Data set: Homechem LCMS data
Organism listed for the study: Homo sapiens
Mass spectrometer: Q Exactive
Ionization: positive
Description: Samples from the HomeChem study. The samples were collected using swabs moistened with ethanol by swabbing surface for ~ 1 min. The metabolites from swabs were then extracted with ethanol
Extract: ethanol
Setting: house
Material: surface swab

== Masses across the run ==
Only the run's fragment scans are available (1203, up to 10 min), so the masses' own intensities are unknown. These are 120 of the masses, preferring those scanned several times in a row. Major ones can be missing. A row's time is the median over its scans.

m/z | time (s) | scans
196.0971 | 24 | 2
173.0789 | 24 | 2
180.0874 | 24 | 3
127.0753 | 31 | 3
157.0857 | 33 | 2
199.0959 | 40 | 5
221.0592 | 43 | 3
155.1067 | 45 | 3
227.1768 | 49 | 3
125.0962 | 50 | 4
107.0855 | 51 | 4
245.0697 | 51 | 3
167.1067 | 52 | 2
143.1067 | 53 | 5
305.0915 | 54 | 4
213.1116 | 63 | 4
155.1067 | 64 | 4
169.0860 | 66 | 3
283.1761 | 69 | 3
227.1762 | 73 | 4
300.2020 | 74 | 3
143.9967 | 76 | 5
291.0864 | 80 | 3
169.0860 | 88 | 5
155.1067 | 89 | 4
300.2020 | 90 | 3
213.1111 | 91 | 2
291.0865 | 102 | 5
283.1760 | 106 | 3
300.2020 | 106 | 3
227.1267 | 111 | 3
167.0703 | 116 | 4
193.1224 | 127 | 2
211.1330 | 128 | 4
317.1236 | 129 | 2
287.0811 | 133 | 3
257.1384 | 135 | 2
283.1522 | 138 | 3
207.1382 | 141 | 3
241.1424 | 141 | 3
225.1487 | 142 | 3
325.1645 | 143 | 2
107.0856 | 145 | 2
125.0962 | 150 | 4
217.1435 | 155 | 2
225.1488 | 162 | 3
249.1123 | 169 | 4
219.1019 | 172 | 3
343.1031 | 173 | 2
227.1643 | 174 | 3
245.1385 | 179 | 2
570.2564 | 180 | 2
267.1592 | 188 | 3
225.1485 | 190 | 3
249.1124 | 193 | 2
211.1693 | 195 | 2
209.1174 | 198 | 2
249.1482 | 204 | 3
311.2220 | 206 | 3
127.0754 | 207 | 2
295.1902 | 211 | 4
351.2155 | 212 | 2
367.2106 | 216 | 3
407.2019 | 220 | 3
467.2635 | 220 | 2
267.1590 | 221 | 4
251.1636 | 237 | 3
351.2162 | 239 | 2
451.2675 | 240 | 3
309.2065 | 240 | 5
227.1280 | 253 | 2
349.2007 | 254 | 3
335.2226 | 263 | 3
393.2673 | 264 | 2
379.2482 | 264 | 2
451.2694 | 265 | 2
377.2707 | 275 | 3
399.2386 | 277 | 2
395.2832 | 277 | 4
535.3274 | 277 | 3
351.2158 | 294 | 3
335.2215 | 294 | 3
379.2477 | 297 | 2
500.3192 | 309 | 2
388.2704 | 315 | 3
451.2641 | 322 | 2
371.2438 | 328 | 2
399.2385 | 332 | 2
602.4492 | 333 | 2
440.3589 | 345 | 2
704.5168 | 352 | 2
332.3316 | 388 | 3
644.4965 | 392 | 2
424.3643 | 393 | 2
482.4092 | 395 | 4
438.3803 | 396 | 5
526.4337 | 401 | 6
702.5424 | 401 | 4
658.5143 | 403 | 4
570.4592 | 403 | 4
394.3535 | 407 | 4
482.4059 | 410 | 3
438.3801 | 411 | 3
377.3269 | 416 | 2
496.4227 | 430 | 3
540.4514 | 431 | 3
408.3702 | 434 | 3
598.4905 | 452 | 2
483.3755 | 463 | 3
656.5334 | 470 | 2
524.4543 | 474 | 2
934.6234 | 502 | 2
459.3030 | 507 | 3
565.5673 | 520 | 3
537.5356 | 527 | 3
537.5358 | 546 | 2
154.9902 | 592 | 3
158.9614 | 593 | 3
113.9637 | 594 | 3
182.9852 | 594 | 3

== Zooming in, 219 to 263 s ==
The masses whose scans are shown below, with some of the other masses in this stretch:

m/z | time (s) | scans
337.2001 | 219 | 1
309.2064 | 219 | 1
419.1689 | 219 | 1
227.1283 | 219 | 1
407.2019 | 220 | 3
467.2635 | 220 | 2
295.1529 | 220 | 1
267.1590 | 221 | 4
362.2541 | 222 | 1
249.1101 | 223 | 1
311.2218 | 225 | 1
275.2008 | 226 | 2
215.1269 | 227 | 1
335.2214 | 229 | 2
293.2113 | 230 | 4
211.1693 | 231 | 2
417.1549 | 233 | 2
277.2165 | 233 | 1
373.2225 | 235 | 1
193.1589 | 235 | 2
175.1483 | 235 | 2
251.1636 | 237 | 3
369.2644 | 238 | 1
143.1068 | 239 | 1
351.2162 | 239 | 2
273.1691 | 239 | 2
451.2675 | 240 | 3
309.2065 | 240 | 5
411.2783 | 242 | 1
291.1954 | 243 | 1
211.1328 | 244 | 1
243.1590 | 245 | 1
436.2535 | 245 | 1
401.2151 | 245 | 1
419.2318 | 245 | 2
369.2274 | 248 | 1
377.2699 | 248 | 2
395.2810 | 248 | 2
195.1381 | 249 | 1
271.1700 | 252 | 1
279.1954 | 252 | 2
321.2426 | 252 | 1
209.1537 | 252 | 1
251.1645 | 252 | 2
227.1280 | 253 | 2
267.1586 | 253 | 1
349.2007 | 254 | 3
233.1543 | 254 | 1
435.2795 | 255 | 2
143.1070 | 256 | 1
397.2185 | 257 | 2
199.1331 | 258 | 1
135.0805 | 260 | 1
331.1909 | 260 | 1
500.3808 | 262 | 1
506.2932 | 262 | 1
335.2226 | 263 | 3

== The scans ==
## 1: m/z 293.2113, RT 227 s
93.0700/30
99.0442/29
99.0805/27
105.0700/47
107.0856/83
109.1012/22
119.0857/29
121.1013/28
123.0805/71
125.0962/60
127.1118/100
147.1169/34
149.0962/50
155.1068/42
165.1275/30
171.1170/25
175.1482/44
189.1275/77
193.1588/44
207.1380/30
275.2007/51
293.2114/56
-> Composition C18H29O3+; not identified further.
Peak formulas, by exact mass: 93.0700 C7H9+ | 99.0442 C5H7O2+ | 99.0805 C6H11O+ | 105.0700 C8H9+ | 107.0856 C8H11+ | 109.1012 C8H13+ | 119.0857 C9H11+ | 121.1013 C9H13+ | 123.0805 C8H11O+ | 125.0962 C8H13O+ | 127.1118 C8H15O+ | 147.1169 C11H15+ | 149.0962 C10H13O+ | 155.1068 C9H15O2+ | 165.1275 C11H17O+ | 175.1482 C13H19+ | 189.1275 C13H17O+ | 193.1588 C13H21O+ | 207.1380 C13H19O2+ | 275.2007 C18H27O2+ | 293.2114 C18H29O3+ (precursor)

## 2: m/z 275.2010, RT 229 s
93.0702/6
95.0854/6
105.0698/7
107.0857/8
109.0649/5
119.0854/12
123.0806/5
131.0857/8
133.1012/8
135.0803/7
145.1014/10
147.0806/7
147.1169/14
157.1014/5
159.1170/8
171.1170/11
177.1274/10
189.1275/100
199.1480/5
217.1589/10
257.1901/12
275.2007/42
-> Composition C18H27O2+; not identified further.
Peak formulas, by exact mass: 93.0702 C7H9+ | 95.0854 C7H11+ | 105.0698 C8H9+ | 107.0857 C8H11+ | 109.0649 C7H9O+ | 119.0854 C9H11+ | 123.0806 C8H11O+ | 131.0857 C10H11+ | 133.1012 C10H13+ | 135.0803 C9H11O+ | 145.1014 C11H13+ | 147.0806 C10H11O+ | 147.1169 C11H15+ | 157.1014 C12H13+ | 159.1170 C12H15+ | 171.1170 C13H15+ | 177.1274 C12H17O+ | 189.1275 C13H17O+ | 199.1480 C15H19+ | 217.1589 C15H21O+ | 257.1901 C18H25O+ | 275.2007 C18H27O2+ (precursor)

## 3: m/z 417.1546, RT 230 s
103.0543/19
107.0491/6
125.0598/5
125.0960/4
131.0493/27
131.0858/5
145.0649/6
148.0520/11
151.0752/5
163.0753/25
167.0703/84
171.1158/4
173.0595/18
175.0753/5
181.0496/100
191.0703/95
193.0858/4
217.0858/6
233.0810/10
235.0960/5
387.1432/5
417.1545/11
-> Composition C22H25O8+; not identified further.
Peak formulas, by exact mass: 103.0543 C8H7+ | 107.0491 C7H7O+ | 125.0598 C7H9O2+ | 125.0960 C8H13O+ | 131.0493 C9H7O+ | 131.0858 C10H11+ | 145.0649 C10H9O+ | 148.0520 C9H8O2+• | 151.0752 C9H11O2+ | 163.0753 C10H11O2+ | 167.0703 C9H11O3+ | 173.0595 C11H9O2+ | 175.0753 C11H11O2+ | 181.0496 C9H9O4+ | 191.0703 C11H11O3+ | 193.0858 C11H13O3+ | 217.0858 C13H13O3+ | 233.0810 C13H13O4+ | 235.0960 C13H15O4+ | 387.1432 C21H23O7+ | 417.1545 C22H25O8+ (precursor)

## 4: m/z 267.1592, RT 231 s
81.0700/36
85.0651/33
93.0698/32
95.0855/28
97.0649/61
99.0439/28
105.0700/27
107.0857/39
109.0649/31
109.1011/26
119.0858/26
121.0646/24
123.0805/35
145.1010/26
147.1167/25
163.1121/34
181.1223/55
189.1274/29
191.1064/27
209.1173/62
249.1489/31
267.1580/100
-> Composition C15H23O4+; not identified further.
Peak formulas, by exact mass: 81.0700 C6H9+ | 85.0651 C5H9O+ | 93.0698 C7H9+ | 95.0855 C7H11+ | 97.0649 C6H9O+ | 99.0439 C5H7O2+ | 105.0700 C8H9+ | 107.0857 C8H11+ | 109.0649 C7H9O+ | 109.1011 C8H13+ | 119.0858 C9H11+ | 121.0646 C8H9O+ | 123.0805 C8H11O+ | 145.1010 C11H13+ | 147.1167 C11H15+ | 163.1121 C11H15O+ | 181.1223 C11H17O2+ | 189.1274 C13H17O+ | 191.1064 C12H15O2+ | 209.1173 C12H17O3+ | 249.1489 C15H21O3+ | 267.1580 C15H23O4+ (precursor)

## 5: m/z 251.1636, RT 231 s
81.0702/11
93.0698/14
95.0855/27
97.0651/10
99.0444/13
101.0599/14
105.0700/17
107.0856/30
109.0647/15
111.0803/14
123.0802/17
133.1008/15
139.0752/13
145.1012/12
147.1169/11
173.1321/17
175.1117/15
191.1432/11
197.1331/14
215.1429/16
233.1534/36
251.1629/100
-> Composition C15H23O3+; not identified further.
Peak formulas, by exact mass: 81.0702 C6H9+ | 93.0698 C7H9+ | 95.0855 C7H11+ | 97.0651 C6H9O+ | 99.0444 C5H7O2+ | 101.0599 C5H9O2+ | 105.0700 C8H9+ | 107.0856 C8H11+ | 109.0647 C7H9O+ | 111.0803 C7H11O+ | 123.0802 C8H11O+ | 133.1008 C10H13+ | 139.0752 C8H11O2+ | 145.1012 C11H13+ | 147.1169 C11H15+ | 173.1321 C13H17+ | 175.1117 C12H15O+ | 191.1432 C13H19O+ | 197.1331 C15H17+ | 215.1429 C15H19O+ | 233.1534 C15H21O2+ | 251.1629 C15H23O3+ (precursor)

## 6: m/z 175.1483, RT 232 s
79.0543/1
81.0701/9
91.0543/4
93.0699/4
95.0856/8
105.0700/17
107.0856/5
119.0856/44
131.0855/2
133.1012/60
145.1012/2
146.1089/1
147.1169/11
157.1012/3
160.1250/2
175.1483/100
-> Composition C13H19+; not identified further.
Peak formulas, by exact mass: 81.0701 C6H9+ | 91.0543 C7H7+ | 93.0699 C7H9+ | 95.0856 C7H11+ | 105.0700 C8H9+ | 107.0856 C8H11+ | 119.0856 C9H11+ | 133.1012 C10H13+ | 147.1169 C11H15+ | 175.1483 C13H19+ (precursor)

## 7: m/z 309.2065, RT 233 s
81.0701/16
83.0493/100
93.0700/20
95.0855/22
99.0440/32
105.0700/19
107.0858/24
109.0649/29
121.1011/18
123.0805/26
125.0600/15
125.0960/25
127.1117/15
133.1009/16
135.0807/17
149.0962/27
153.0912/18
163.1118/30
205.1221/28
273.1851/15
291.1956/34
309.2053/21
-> Composition C18H29O4+; not identified further.
Peak formulas, by exact mass: 81.0701 C6H9+ | 83.0493 C5H7O+ | 93.0700 C7H9+ | 95.0855 C7H11+ | 99.0440 C5H7O2+ | 105.0700 C8H9+ | 107.0858 C8H11+ | 109.0649 C7H9O+ | 121.1011 C9H13+ | 123.0805 C8H11O+ | 125.0600 C7H9O2+ | 125.0960 C8H13O+ | 127.1117 C8H15O+ | 133.1009 C10H13+ | 135.0807 C9H11O+ | 149.0962 C10H13O+ | 153.0912 C9H13O2+ | 163.1118 C11H15O+ | 205.1221 C13H17O2+ | 273.1851 C18H25O2+ | 291.1956 C18H27O3+ | 309.2053 C18H29O4+ (precursor)

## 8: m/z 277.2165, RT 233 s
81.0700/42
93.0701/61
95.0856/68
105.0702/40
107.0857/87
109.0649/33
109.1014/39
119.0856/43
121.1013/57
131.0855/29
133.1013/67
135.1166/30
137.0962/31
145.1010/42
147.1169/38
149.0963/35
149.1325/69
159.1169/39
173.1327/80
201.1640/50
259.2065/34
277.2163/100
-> Composition C18H29O2+; not identified further.
Peak formulas, by exact mass: 81.0700 C6H9+ | 93.0701 C7H9+ | 95.0856 C7H11+ | 105.0702 C8H9+ | 107.0857 C8H11+ | 109.0649 C7H9O+ | 109.1014 C8H13+ | 119.0856 C9H11+ | 121.1013 C9H13+ | 131.0855 C10H11+ | 133.1013 C10H13+ | 135.1166 C10H15+ | 137.0962 C9H13O+ | 145.1010 C11H13+ | 147.1169 C11H15+ | 149.0963 C10H13O+ | 149.1325 C11H17+ | 159.1169 C12H15+ | 173.1327 C13H17+ | 201.1640 C15H21+ | 259.2065 C18H27O+ | 277.2163 C18H29O2+ (precursor)

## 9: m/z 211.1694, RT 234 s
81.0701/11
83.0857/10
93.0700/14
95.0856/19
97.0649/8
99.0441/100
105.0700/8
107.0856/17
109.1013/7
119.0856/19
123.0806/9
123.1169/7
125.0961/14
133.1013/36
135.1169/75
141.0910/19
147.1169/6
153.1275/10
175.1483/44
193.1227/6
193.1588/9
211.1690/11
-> Ion C13H23O2+, likely [M+H]+ of C13H22O2; structure open.
Peak formulas, by exact mass: 81.0701 C6H9+ | 83.0857 C6H11+ | 93.0700 C7H9+ | 95.0856 C7H11+ | 97.0649 C6H9O+ | 99.0441 C5H7O2+ | 105.0700 C8H9+ | 107.0856 C8H11+ | 109.1013 C8H13+ | 123.0806 C8H11O+ | 123.1169 C9H15+ | 125.0961 C8H13O+ | 133.1013 C10H13+ | 135.1169 C10H15+ | 141.0910 C8H13O2+ | 147.1169 C11H15+ | 153.1275 C10H17O+ | 175.1483 C13H19+ | 193.1588 C13H21O+ | 211.1690 C13H23O2+ (precursor)

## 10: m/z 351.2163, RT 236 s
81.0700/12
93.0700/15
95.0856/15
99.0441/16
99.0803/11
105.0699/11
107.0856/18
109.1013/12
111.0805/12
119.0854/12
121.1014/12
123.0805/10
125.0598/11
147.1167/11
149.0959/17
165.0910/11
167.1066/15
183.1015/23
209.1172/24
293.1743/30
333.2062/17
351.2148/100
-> Composition C20H31O5+; not identified further.
Peak formulas, by exact mass: 81.0700 C6H9+ | 93.0700 C7H9+ | 95.0856 C7H11+ | 99.0441 C5H7O2+ | 99.0803 C6H11O+ | 105.0699 C8H9+ | 107.0856 C8H11+ | 109.1013 C8H13+ | 111.0805 C7H11O+ | 119.0854 C9H11+ | 121.1014 C9H13+ | 123.0805 C8H11O+ | 125.0598 C7H9O2+ | 147.1167 C11H15+ | 149.0959 C10H13O+ | 165.0910 C10H13O2+ | 167.1066 C10H15O2+ | 183.1015 C10H15O3+ | 209.1172 C12H17O3+ | 293.1743 C17H25O4+ | 333.2062 C20H29O4+ | 351.2148 C20H31O5+ (precursor)

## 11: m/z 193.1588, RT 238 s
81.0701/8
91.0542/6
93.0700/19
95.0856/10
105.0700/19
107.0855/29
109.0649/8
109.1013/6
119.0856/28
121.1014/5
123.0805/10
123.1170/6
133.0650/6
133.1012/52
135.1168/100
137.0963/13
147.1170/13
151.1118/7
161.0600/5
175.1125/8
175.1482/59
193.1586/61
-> Elutes with scan 9, and the two masses fit one molecule, C13H22O2, as [M+H]+ there and [M+H-H2O]+ here. So this ion is probably C13H21O+.
Peak formulas, by exact mass: 81.0701 C6H9+ | 91.0542 C7H7+ | 93.0700 C7H9+ | 95.0856 C7H11+ | 105.0700 C8H9+ | 107.0855 C8H11+ | 109.0649 C7H9O+ | 109.1013 C8H13+ | 119.0856 C9H11+ | 121.1014 C9H13+ | 123.0805 C8H11O+ | 123.1170 C9H15+ | 133.1012 C10H13+ | 135.1168 C10H15+ | 137.0963 C9H13O+ | 147.1170 C11H15+ | 151.1118 C10H15O+ | 175.1482 C13H19+ | 193.1586 C13H21O+ (precursor)
Chance of each structure for C13H20O [M+H]+: Ionone, CC(=O)C=CC1C(C)=CCCC1(C)C (0.10) | 1-(3-methyl-6-prop-1-en-2-ylcyclohex-2-en-1-yl)propan-2-one, C=C(C)C1CCC(C)=CC1CC(C)=O (0.05) | pseudoionone, CC(=O)C=CC=C(C)CCC=C(C)C (0.04) | none of these (0.81)

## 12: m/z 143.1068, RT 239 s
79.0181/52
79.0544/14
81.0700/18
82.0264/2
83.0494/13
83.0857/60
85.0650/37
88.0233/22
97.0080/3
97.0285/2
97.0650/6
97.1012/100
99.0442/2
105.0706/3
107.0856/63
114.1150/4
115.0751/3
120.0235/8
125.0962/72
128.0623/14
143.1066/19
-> Composition C8H15O2+; not identified further.
Peak formulas, by exact mass: 79.0544 C6H7+ | 81.0700 C6H9+ | 83.0494 C5H7O+ | 83.0857 C6H11+ | 85.0650 C5H9O+ | 97.0650 C6H9O+ | 97.1012 C7H13+ | 107.0856 C8H11+ | 125.0962 C8H13O+ | 143.1066 C8H15O2+ (precursor)

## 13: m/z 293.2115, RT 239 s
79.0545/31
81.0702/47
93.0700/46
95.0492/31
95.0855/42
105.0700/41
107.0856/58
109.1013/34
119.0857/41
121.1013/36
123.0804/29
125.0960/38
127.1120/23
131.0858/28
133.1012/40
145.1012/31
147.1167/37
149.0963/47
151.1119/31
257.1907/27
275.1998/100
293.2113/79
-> Composition C18H29O3+; not identified further. Class: Fatty Acyls.
Peak formulas, by exact mass: 79.0545 C6H7+ | 81.0702 C6H9+ | 93.0700 C7H9+ | 95.0492 C6H7O+ | 95.0855 C7H11+ | 105.0700 C8H9+ | 107.0856 C8H11+ | 109.1013 C8H13+ | 119.0857 C9H11+ | 121.1013 C9H13+ | 123.0804 C8H11O+ | 125.0960 C8H13O+ | 127.1120 C8H15O+ | 131.0858 C10H11+ | 133.1012 C10H13+ | 145.1012 C11H13+ | 147.1167 C11H15+ | 149.0963 C10H13O+ | 151.1119 C10H15O+ | 257.1907 C18H25O+ | 275.1998 C18H27O2+ | 293.2113 C18H29O3+ (precursor)

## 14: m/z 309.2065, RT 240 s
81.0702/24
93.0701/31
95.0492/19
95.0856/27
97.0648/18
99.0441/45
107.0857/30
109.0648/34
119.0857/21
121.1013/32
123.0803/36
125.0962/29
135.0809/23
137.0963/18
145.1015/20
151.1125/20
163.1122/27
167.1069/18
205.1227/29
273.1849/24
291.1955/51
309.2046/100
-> Composition C18H29O4+; not identified further.
Peak formulas, by exact mass: 81.0702 C6H9+ | 93.0701 C7H9+ | 95.0492 C6H7O+ | 95.0856 C7H11+ | 97.0648 C6H9O+ | 99.0441 C5H7O2+ | 107.0857 C8H11+ | 109.0648 C7H9O+ | 119.0857 C9H11+ | 121.1013 C9H13+ | 123.0803 C8H11O+ | 125.0962 C8H13O+ | 135.0809 C9H11O+ | 137.0963 C9H13O+ | 145.1015 C11H13+ | 151.1125 C10H15O+ | 163.1122 C11H15O+ | 167.1069 C10H15O2+ | 205.1227 C13H17O2+ | 273.1849 C18H25O2+ | 291.1955 C18H27O3+ | 309.2046 C18H29O4+ (precursor)

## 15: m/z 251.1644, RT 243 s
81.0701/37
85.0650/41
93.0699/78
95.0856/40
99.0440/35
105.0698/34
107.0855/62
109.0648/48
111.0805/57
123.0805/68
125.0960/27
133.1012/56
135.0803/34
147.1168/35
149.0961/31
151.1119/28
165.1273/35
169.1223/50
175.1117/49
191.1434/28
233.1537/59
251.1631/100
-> Composition C15H23O3+; not identified further.
Peak formulas, by exact mass: 81.0701 C6H9+ | 85.0650 C5H9O+ | 93.0699 C7H9+ | 95.0856 C7H11+ | 99.0440 C5H7O2+ | 105.0698 C8H9+ | 107.0855 C8H11+ | 109.0648 C7H9O+ | 111.0805 C7H11O+ | 123.0805 C8H11O+ | 125.0960 C8H13O+ | 133.1012 C10H13+ | 135.0803 C9H11O+ | 147.1168 C11H15+ | 149.0961 C10H13O+ | 151.1119 C10H15O+ | 165.1273 C11H17O+ | 169.1223 C10H17O2+ | 175.1117 C12H15O+ | 191.1434 C13H19O+ | 233.1537 C15H21O2+ | 251.1631 C15H23O3+ (precursor)
Chance of each structure for C15H22O3 [M+H]+: CC(=O)C=CC1C(C2(C)CCC(=O)O2)CC1(C)C (0.05) | pentadeca-3,12-diene-2,8,14-trione, CC(=O)C=CCCCC(=O)CCCC=CC(C)=O (0.05) | none of these (0.90)

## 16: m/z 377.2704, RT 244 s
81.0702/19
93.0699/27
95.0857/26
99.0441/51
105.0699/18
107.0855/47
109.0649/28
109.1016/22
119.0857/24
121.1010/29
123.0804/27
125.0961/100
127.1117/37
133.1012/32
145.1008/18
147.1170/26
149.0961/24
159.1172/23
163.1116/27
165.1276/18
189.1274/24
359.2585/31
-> Ion formula probably C23H37O4+. Another ion of the same compound would help confirm this.
Peak formulas, by exact mass: 81.0702 C6H9+ | 93.0699 C7H9+ | 95.0857 C7H11+ | 99.0441 C5H7O2+ | 105.0699 C8H9+ | 107.0855 C8H11+ | 109.0649 C7H9O+ | 109.1016 C8H13+ | 119.0857 C9H11+ | 121.1010 C9H13+ | 123.0804 C8H11O+ | 125.0961 C8H13O+ | 127.1117 C8H15O+ | 133.1012 C10H13+ | 145.1008 C11H13+ | 147.1170 C11H15+ | 149.0961 C10H13O+ | 159.1172 C12H15+ | 163.1116 C11H15O+ | 165.1276 C11H17O+ | 189.1274 C13H17O+ | 359.2585 C23H35O3+

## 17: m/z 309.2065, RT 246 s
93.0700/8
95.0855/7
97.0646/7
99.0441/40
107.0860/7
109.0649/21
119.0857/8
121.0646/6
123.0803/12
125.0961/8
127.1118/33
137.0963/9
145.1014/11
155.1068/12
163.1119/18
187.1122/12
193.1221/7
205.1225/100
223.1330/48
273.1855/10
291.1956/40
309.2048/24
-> Composition C18H29O4+; not identified further.
Peak formulas, by exact mass: 93.0700 C7H9+ | 95.0855 C7H11+ | 97.0646 C6H9O+ | 99.0441 C5H7O2+ | 107.0860 C8H11+ | 109.0649 C7H9O+ | 119.0857 C9H11+ | 121.0646 C8H9O+ | 123.0803 C8H11O+ | 125.0961 C8H13O+ | 127.1118 C8H15O+ | 137.0963 C9H13O+ | 145.1014 C11H13+ | 155.1068 C9H15O2+ | 163.1119 C11H15O+ | 193.1221 C12H17O2+ | 205.1225 C13H17O2+ | 223.1330 C13H19O3+ | 273.1855 C18H25O2+ | 291.1956 C18H27O3+ | 309.2048 C18H29O4+ (precursor)

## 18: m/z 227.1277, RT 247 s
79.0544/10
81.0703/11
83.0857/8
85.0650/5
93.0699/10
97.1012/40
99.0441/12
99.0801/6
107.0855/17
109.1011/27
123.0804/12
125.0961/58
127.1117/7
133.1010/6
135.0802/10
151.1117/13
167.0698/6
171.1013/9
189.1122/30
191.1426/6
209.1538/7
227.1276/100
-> Composition C12H19O4+; not identified further.
Peak formulas, by exact mass: 79.0544 C6H7+ | 81.0703 C6H9+ | 83.0857 C6H11+ | 85.0650 C5H9O+ | 93.0699 C7H9+ | 97.1012 C7H13+ | 99.0441 C5H7O2+ | 99.0801 C6H11O+ | 107.0855 C8H11+ | 109.1011 C8H13+ | 123.0804 C8H11O+ | 125.0961 C8H13O+ | 127.1117 C8H15O+ | 133.1010 C10H13+ | 135.0802 C9H11O+ | 151.1117 C10H15O+ | 167.0698 C9H11O3+ | 171.1013 C9H15O3+ | 189.1122 C9H17O4+ | 227.1276 C12H19O4+ (precursor)

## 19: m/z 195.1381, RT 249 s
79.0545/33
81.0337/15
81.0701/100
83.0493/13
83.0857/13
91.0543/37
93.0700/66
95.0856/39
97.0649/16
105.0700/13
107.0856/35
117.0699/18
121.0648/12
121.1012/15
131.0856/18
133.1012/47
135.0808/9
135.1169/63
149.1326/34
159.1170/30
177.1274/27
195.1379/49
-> Composition C12H19O2+; not identified further.
Peak formulas, by exact mass: 79.0545 C6H7+ | 81.0337 C5H5O+ | 81.0701 C6H9+ | 83.0493 C5H7O+ | 83.0857 C6H11+ | 91.0543 C7H7+ | 93.0700 C7H9+ | 95.0856 C7H11+ | 97.0649 C6H9O+ | 105.0700 C8H9+ | 107.0856 C8H11+ | 117.0699 C9H9+ | 121.0648 C8H9O+ | 121.1012 C9H13+ | 131.0856 C10H11+ | 133.1012 C10H13+ | 135.0808 C9H11O+ | 135.1169 C10H15+ | 149.1326 C11H17+ | 159.1170 C12H15+ | 177.1274 C12H17O+ | 195.1379 C12H19O2+ (precursor)

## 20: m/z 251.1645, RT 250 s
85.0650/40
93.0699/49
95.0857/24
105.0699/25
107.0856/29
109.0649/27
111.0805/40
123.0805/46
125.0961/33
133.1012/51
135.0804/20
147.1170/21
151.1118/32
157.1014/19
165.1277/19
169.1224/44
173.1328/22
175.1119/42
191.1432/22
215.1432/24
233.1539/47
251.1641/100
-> Composition C15H23O3+; not identified further.
Peak formulas, by exact mass: 85.0650 C5H9O+ | 93.0699 C7H9+ | 95.0857 C7H11+ | 105.0699 C8H9+ | 107.0856 C8H11+ | 109.0649 C7H9O+ | 111.0805 C7H11O+ | 123.0805 C8H11O+ | 125.0961 C8H13O+ | 133.1012 C10H13+ | 135.0804 C9H11O+ | 147.1170 C11H15+ | 151.1118 C10H15O+ | 157.1014 C12H13+ | 165.1277 C11H17O+ | 169.1224 C10H17O2+ | 173.1328 C13H17+ | 175.1119 C12H15O+ | 191.1432 C13H19O+ | 215.1432 C15H19O+ | 233.1539 C15H21O2+ | 251.1641 C15H23O3+ (precursor)

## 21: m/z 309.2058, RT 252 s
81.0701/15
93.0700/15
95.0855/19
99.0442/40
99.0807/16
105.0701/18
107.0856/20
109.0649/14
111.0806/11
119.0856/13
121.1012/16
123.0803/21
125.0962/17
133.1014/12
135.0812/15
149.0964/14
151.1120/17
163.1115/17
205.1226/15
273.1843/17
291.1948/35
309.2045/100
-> Composition C18H29O4+; not identified further.
Peak formulas, by exact mass: 81.0701 C6H9+ | 93.0700 C7H9+ | 95.0855 C7H11+ | 99.0442 C5H7O2+ | 99.0807 C6H11O+ | 105.0701 C8H9+ | 107.0856 C8H11+ | 109.0649 C7H9O+ | 111.0806 C7H11O+ | 119.0856 C9H11+ | 121.1012 C9H13+ | 123.0803 C8H11O+ | 125.0962 C8H13O+ | 133.1014 C10H13+ | 135.0812 C9H11O+ | 149.0964 C10H13O+ | 151.1120 C10H15O+ | 163.1115 C11H15O+ | 205.1226 C13H17O2+ | 273.1843 C18H25O2+ | 291.1948 C18H27O3+ | 309.2045 C18H29O4+ (precursor)

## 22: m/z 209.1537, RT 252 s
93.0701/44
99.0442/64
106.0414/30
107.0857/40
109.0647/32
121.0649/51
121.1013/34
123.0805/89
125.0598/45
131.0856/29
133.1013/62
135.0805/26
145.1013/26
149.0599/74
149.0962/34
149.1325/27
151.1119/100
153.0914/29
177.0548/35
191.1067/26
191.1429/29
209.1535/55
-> Composition C13H21O2+; not identified further.
Peak formulas, by exact mass: 93.0701 C7H9+ | 99.0442 C5H7O2+ | 106.0414 C7H6O+• | 107.0857 C8H11+ | 109.0647 C7H9O+ | 121.0649 C8H9O+ | 121.1013 C9H13+ | 123.0805 C8H11O+ | 125.0598 C7H9O2+ | 131.0856 C10H11+ | 133.1013 C10H13+ | 135.0805 C9H11O+ | 145.1013 C11H13+ | 149.0962 C10H13O+ | 149.1325 C11H17+ | 151.1119 C10H15O+ | 153.0914 C9H13O2+ | 191.1429 C13H19O+ | 209.1535 C13H21O2+ (precursor)

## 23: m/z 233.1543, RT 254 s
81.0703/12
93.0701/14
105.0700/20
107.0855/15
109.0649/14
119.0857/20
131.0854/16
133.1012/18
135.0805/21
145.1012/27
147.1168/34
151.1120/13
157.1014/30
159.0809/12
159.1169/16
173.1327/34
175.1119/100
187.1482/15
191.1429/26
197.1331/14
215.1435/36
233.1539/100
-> Composition C15H21O2+; not identified further.
Peak formulas, by exact mass: 81.0703 C6H9+ | 93.0701 C7H9+ | 105.0700 C8H9+ | 107.0855 C8H11+ | 109.0649 C7H9O+ | 119.0857 C9H11+ | 131.0854 C10H11+ | 133.1012 C10H13+ | 135.0805 C9H11O+ | 145.1012 C11H13+ | 147.1168 C11H15+ | 151.1120 C10H15O+ | 157.1014 C12H13+ | 159.0809 C11H11O+ | 159.1169 C12H15+ | 173.1327 C13H17+ | 175.1119 C12H15O+ | 187.1482 C14H19+ | 191.1429 C13H19O+ | 197.1331 C15H17+ | 215.1435 C15H19O+ | 233.1539 C15H21O2+ (precursor)

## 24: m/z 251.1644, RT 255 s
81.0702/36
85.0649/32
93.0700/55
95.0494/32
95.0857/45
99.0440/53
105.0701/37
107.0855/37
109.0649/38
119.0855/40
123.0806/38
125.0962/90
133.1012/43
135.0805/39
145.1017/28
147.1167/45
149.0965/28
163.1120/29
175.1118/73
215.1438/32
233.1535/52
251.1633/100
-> Ion C15H23O3+, likely [M+H]+ of C15H22O3; structure open.
Peak formulas, by exact mass: 81.0702 C6H9+ | 85.0649 C5H9O+ | 93.0700 C7H9+ | 95.0494 C6H7O+ | 95.0857 C7H11+ | 99.0440 C5H7O2+ | 105.0701 C8H9+ | 107.0855 C8H11+ | 109.0649 C7H9O+ | 119.0855 C9H11+ | 123.0806 C8H11O+ | 125.0962 C8H13O+ | 133.1012 C10H13+ | 135.0805 C9H11O+ | 145.1017 C11H13+ | 147.1167 C11H15+ | 149.0965 C10H13O+ | 163.1120 C11H15O+ | 175.1118 C12H15O+ | 215.1438 C15H19O+ | 233.1535 C15H21O2+ | 251.1633 C15H23O3+ (precursor)

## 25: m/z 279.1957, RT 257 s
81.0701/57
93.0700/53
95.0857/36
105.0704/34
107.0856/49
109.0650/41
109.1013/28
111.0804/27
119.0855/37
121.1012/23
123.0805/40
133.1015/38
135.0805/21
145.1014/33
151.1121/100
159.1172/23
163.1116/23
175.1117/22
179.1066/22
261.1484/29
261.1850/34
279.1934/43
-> Composition C17H27O3+; not identified further.
Peak formulas, by exact mass: 81.0701 C6H9+ | 93.0700 C7H9+ | 95.0857 C7H11+ | 105.0704 C8H9+ | 107.0856 C8H11+ | 109.0650 C7H9O+ | 109.1013 C8H13+ | 111.0804 C7H11O+ | 119.0855 C9H11+ | 121.1012 C9H13+ | 123.0805 C8H11O+ | 133.1015 C10H13+ | 135.0805 C9H11O+ | 145.1014 C11H13+ | 151.1121 C10H15O+ | 159.1172 C12H15+ | 163.1116 C11H15O+ | 175.1117 C12H15O+ | 179.1066 C11H15O2+ | 261.1850 C17H25O2+ | 279.1934 C17H27O3+ (precursor)

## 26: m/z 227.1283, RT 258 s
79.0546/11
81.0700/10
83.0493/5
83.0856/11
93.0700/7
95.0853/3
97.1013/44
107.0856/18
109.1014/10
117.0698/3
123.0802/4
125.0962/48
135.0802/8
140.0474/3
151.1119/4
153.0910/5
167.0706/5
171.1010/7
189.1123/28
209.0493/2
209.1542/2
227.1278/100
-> Composition C12H19O4+; not identified further. Possibly formed in the source.
Peak formulas, by exact mass: 79.0546 C6H7+ | 81.0700 C6H9+ | 83.0493 C5H7O+ | 83.0856 C6H11+ | 93.0700 C7H9+ | 95.0853 C7H11+ | 97.1013 C7H13+ | 107.0856 C8H11+ | 109.1014 C8H13+ | 117.0698 C9H9+ | 123.0802 C8H11O+ | 125.0962 C8H13O+ | 135.0802 C9H11O+ | 151.1119 C10H15O+ | 153.0910 C9H13O2+ | 167.0706 C9H11O3+ | 171.1010 C9H15O3+ | 189.1123 C9H17O4+ | 227.1278 C12H19O4+ (precursor)

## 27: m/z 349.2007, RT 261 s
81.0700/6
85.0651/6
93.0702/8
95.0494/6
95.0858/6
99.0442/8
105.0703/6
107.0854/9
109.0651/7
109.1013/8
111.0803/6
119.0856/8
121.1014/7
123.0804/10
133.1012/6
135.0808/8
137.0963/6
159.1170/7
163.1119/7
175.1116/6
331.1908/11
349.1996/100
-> Composition C20H29O5+; not identified further.
Peak formulas, by exact mass: 81.0700 C6H9+ | 85.0651 C5H9O+ | 93.0702 C7H9+ | 95.0494 C6H7O+ | 95.0858 C7H11+ | 99.0442 C5H7O2+ | 105.0703 C8H9+ | 107.0854 C8H11+ | 109.0651 C7H9O+ | 109.1013 C8H13+ | 111.0803 C7H11O+ | 119.0856 C9H11+ | 121.1014 C9H13+ | 123.0804 C8H11O+ | 133.1012 C10H13+ | 135.0808 C9H11O+ | 137.0963 C9H13O+ | 159.1170 C12H15+ | 163.1119 C11H15O+ | 175.1116 C12H15O+ | 331.1908 C20H27O4+ | 349.1996 C20H29O5+ (precursor)

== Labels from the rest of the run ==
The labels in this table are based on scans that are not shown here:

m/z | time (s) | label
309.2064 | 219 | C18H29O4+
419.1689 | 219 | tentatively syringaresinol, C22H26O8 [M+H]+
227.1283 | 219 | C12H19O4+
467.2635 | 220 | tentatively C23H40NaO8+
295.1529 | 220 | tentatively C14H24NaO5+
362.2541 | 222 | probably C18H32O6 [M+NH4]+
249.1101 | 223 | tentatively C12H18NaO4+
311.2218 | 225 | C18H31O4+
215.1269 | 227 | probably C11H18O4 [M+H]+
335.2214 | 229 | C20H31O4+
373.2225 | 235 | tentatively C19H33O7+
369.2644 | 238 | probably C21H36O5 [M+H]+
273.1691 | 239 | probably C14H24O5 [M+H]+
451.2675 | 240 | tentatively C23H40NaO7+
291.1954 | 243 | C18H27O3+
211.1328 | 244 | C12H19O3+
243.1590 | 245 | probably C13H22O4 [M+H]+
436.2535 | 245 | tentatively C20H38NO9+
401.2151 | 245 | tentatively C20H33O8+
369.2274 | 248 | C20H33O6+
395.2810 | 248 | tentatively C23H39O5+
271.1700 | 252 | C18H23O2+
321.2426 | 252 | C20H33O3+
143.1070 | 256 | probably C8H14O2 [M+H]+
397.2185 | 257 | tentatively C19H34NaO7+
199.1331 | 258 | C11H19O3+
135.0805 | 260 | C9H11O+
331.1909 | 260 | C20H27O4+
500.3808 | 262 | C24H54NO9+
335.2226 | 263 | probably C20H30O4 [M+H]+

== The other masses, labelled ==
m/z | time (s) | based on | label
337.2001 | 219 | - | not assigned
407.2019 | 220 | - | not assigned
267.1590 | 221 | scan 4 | C15H23O4+
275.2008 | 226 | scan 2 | C18H27O2+
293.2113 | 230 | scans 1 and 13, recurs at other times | C18H29O3+ (perhaps background, or a peak's tail)
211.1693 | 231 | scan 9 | probably C13H22O2 [M+H]+
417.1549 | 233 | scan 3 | C22H25O8+
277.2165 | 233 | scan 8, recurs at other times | C18H29O2+ (perhaps background, or a peak's tail)
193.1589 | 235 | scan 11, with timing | probably [M+H-H2O]+ of the molecule that gives 211.1693 (C13H22O2)
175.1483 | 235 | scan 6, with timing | probably [M+H-2H2O]+ of the molecule that gives 211.1693 (C13H22O2)
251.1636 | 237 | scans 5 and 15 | C15H23O3+
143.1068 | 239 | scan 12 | C8H15O2+
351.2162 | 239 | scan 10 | C20H31O5+
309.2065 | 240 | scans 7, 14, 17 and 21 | C18H29O4+
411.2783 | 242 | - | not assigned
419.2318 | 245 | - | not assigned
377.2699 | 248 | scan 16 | tentatively C23H37O4+
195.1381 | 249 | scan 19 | C12H19O2+
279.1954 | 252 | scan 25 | C17H27O3+
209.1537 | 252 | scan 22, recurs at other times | C13H21O2+ (perhaps background, or a peak's tail)
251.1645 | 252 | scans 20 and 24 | probably C15H22O3 [M+H]+
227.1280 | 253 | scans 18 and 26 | C12H19O4+
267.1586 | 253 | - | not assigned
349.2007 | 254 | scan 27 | C20H29O5+
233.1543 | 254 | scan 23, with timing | probably [M+H-H2O]+ of the molecule that gives 251.1645 (C15H22O3)
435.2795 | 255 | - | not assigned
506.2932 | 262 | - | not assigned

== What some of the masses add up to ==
- At 231 s, 3 masses probably come from one molecule, C13H22O2: 211.1693 [M+H]+, 193.1589 [M+H-H2O]+ and 175.1483 [M+H-2H2O]+.
- At 252 s, 2 masses probably come from one molecule, C15H22O3: 251.1645 [M+H]+ and 233.1543 [M+H-H2O]+.